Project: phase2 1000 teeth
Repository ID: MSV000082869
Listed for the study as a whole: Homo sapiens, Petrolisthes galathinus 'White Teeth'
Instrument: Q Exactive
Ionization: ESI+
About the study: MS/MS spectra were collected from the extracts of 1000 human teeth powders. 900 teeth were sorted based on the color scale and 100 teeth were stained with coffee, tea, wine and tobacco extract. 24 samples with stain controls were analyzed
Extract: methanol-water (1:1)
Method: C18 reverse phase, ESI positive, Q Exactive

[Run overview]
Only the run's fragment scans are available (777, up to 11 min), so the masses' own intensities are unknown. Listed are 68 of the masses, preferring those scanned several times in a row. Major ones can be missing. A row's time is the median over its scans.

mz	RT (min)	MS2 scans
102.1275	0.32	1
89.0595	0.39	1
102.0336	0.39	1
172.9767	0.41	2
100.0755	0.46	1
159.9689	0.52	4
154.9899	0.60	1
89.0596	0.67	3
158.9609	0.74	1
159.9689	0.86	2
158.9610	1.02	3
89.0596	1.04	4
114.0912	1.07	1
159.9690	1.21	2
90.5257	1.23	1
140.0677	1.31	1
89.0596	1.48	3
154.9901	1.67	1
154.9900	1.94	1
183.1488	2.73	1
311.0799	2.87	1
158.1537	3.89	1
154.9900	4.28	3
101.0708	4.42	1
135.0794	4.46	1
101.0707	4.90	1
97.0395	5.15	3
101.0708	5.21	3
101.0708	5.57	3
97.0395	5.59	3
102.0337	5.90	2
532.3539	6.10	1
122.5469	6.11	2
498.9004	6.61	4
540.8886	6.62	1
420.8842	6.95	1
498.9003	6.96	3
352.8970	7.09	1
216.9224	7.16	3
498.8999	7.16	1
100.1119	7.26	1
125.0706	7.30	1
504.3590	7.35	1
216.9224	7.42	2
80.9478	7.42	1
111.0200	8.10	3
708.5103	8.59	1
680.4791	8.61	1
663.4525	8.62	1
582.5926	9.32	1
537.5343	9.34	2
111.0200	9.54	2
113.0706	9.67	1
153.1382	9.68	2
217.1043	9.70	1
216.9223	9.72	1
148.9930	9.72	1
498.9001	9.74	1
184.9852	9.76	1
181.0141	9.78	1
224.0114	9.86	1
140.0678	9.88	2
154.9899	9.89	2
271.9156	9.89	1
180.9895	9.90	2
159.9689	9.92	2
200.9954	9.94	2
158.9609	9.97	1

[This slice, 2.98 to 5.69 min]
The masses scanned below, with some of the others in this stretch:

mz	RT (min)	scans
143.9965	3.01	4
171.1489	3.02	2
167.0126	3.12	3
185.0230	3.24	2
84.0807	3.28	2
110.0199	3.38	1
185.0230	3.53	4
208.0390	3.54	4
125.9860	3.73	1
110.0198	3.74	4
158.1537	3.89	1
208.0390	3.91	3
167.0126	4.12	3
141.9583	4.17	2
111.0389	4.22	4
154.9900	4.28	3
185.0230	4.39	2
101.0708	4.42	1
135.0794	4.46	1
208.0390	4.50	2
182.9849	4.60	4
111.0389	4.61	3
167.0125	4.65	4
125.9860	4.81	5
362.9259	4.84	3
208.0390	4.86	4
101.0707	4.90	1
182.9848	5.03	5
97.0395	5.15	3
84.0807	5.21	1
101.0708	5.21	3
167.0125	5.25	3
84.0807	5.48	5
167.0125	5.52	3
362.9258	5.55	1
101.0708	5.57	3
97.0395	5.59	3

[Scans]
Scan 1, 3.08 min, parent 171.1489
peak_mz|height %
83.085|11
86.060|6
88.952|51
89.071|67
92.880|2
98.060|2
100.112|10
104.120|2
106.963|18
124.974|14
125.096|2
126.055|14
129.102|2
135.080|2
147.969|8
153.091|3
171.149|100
Ion C9H19N2O+, likely [M+H]+ of C9H18N2O; structure open.

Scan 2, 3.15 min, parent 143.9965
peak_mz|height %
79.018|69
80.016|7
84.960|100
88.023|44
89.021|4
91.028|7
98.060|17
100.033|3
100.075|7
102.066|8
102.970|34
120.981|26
Likely calcium adduct ion: CaC3H6NO3+.

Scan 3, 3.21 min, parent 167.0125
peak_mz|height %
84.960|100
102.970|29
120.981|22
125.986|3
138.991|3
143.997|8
Likely inorganic or metal-containing ion.

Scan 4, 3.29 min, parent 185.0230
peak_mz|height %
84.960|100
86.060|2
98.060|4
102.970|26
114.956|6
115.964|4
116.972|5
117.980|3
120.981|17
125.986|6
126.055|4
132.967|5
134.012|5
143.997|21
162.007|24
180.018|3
Likely calcium adduct ion: CaC5H9N2O3+.

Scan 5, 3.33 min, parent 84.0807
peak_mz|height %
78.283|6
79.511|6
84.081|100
Tentative composition C5H10N+. A better scan would help confirm this.

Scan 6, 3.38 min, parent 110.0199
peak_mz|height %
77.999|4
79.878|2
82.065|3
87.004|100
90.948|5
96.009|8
Likely inorganic or metal-containing ion.

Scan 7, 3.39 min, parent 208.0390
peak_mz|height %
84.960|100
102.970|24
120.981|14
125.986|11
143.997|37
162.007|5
Likely calcium adduct ion: CaC7H10N3O2+.

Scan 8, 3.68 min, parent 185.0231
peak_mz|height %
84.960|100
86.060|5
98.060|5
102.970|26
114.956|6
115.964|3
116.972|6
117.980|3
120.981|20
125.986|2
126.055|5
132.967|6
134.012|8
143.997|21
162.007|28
Likely calcium adduct ion: CaC5H9N2O3+.

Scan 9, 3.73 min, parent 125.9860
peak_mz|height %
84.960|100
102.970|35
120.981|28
Likely calcium adduct ion: CaC3H4NO2+.

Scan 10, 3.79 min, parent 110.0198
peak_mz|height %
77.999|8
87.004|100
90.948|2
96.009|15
Likely inorganic or metal-containing ion.

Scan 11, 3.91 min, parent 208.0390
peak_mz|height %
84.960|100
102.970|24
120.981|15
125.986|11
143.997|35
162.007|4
Likely calcium adduct ion: CaC7H10N3O2+.

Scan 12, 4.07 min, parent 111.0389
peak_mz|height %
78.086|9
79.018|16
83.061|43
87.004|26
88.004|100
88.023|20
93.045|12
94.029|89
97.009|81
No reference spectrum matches. No formula scored well.

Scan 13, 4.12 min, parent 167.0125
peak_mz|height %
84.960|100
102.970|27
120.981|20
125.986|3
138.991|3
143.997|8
Likely inorganic or metal-containing ion.

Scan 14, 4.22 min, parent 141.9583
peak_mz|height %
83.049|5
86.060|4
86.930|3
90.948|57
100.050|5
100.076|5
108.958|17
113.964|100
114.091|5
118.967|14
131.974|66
Likely inorganic or metal-containing ion.

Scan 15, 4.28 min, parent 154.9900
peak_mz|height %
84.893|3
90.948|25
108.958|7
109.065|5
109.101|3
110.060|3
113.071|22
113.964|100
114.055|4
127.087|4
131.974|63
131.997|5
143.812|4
Likely inorganic or metal-containing ion.

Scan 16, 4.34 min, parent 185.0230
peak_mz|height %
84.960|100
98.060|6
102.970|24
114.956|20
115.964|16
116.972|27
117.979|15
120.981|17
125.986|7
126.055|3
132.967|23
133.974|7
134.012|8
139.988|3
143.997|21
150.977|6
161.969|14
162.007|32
Likely inorganic or metal-containing ion.

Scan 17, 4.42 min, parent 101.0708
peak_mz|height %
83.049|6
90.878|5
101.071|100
Tentative composition C4H9N2O+. Possibly formed in the source.

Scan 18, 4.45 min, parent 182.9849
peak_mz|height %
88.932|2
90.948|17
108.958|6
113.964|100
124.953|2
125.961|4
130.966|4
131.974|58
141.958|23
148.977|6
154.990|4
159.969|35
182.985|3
Likely inorganic or metal-containing ion.

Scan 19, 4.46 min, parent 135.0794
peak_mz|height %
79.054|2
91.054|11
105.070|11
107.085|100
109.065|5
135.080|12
Ion C9H11O+, likely [M+H]+ of C9H10O; structure open. Likely class: Benzene and substituted derivatives.
Chance of each structure for C9H10O [M+H]+: 3,4-Dimethylbenzaldehyde, Cc1ccc(C=O)cc1C, p=15%; 2,4-Dimethylbenzaldehyde, Cc1ccc(C=O)c(C)c1, p=7%; 3,5-Dimethylbenzaldehyde, Cc1cc(C)cc(C=O)c1, p=4%; none of these, p=74%
Peak formulas, by exact mass: m/z 91.054 C7H7+; m/z 105.070 C8H9+; m/z 107.085 C8H11+; m/z 109.065 C7H9O+; m/z 135.080 precursor

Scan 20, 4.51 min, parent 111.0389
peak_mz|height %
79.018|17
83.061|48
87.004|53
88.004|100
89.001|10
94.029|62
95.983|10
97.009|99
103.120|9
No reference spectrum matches. No formula scored well.

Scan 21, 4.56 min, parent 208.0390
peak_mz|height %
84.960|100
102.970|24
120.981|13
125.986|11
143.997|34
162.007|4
Likely calcium adduct ion: CaC7H10N3O2+.

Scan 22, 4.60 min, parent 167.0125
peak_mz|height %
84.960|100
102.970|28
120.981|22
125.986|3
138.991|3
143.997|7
Likely inorganic or metal-containing ion.

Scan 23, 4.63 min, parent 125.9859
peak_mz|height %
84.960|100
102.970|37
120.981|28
Likely calcium adduct ion: CaC3H4NO2+.

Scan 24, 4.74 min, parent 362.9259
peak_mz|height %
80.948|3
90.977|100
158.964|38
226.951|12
Likely salt cluster ion.

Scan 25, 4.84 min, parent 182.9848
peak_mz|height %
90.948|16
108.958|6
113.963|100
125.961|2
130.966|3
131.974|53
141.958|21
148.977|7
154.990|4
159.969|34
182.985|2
Likely inorganic or metal-containing ion.

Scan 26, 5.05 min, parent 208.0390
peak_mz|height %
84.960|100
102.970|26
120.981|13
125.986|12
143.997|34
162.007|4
Likely calcium adduct ion: CaC7H10N3O2+.

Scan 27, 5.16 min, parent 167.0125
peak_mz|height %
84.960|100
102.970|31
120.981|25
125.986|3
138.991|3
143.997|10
Likely inorganic or metal-containing ion.

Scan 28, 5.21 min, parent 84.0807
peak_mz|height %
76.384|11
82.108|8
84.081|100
Tentative composition C5H10N+. A better scan would help confirm this.

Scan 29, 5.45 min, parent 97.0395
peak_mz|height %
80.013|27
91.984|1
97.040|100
Ion C4H5N2O+, likely [M+H]+ of C4H4N2O; structure open. A better scan would help confirm this.
Chance of each structure for C4H4N2O [M+H]+: Pyrimidone, Oc1ncccn1, p=26%; none of these, p=74%
Peak formulas, by exact mass: m/z 80.013 C4H2NO+; m/z 97.040 precursor

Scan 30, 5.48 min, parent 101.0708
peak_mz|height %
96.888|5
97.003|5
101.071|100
Tentative composition C4H9N2O+. A better scan would help confirm this.

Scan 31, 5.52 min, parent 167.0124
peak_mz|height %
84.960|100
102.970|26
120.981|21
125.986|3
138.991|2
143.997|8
Likely inorganic or metal-containing ion.

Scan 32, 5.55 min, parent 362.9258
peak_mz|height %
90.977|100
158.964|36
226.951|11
Likely salt cluster ion.

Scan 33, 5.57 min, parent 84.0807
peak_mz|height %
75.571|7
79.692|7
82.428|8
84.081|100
Tentative composition C5H10N+. A better scan would help confirm this.

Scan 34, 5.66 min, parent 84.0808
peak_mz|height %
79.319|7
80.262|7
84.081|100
Tentative composition C5H10N+. A better scan would help confirm this.

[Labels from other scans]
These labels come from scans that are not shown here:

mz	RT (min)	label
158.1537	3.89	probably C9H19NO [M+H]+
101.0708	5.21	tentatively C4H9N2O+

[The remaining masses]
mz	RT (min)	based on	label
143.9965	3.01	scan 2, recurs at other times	probably a calcium adduct ion (perhaps background, or a peak's tail)
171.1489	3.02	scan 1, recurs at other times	probably C9H18N2O [M+H]+ (perhaps background, or a peak's tail)
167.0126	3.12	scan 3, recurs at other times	probably an inorganic or metal-containing ion (perhaps background, or a peak's tail)
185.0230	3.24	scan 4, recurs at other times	probably a calcium adduct ion (perhaps background, or a peak's tail)
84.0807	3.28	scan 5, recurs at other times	tentatively C5H10N+ (perhaps background, or a peak's tail)
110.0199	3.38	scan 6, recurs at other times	probably an inorganic or metal-containing ion (perhaps background, or a peak's tail)
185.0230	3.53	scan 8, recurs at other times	probably a calcium adduct ion (perhaps background, or a peak's tail)
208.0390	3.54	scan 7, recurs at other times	probably a calcium adduct ion (perhaps background, or a peak's tail)
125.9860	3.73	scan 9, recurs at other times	probably a calcium adduct ion (perhaps background, or a peak's tail)
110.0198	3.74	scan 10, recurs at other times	probably an inorganic or metal-containing ion (perhaps background, or a peak's tail)
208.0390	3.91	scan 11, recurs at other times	probably a calcium adduct ion (perhaps background, or a peak's tail)
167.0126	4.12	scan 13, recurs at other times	probably an inorganic or metal-containing ion (perhaps background, or a peak's tail)
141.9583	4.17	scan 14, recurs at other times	probably an inorganic or metal-containing ion (perhaps background, or a peak's tail)
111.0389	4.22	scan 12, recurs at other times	unknown (perhaps background, or a peak's tail)
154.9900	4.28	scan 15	probably an inorganic or metal-containing ion
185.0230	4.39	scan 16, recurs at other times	probably an inorganic or metal-containing ion (perhaps background, or a peak's tail)
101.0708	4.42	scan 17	tentatively C4H9N2O+
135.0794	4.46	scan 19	probably C9H10O [M+H]+
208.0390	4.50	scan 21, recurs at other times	probably a calcium adduct ion (perhaps background, or a peak's tail)
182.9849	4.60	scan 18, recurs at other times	probably an inorganic or metal-containing ion (perhaps background, or a peak's tail)
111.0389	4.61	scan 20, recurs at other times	unknown (perhaps background, or a peak's tail)
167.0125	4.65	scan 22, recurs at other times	probably an inorganic or metal-containing ion (perhaps background, or a peak's tail)
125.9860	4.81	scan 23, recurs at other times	probably a calcium adduct ion (perhaps background, or a peak's tail)
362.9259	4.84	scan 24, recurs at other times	probably a salt cluster ion (perhaps background, or a peak's tail)
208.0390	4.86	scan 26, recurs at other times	probably a calcium adduct ion (perhaps background, or a peak's tail)
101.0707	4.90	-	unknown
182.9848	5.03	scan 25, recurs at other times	probably an inorganic or metal-containing ion (perhaps background, or a peak's tail)
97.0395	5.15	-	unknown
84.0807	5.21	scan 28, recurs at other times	tentatively C5H10N+ (perhaps background, or a peak's tail)
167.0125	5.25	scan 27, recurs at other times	probably an inorganic or metal-containing ion (perhaps background, or a peak's tail)
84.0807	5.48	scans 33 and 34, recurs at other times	tentatively C5H10N+ (perhaps background, or a peak's tail)
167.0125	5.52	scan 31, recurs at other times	probably an inorganic or metal-containing ion (perhaps background, or a peak's tail)
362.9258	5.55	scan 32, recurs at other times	probably a salt cluster ion (perhaps background, or a peak's tail)
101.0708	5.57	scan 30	tentatively C4H9N2O+
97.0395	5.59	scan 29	probably C4H4N2O [M+H]+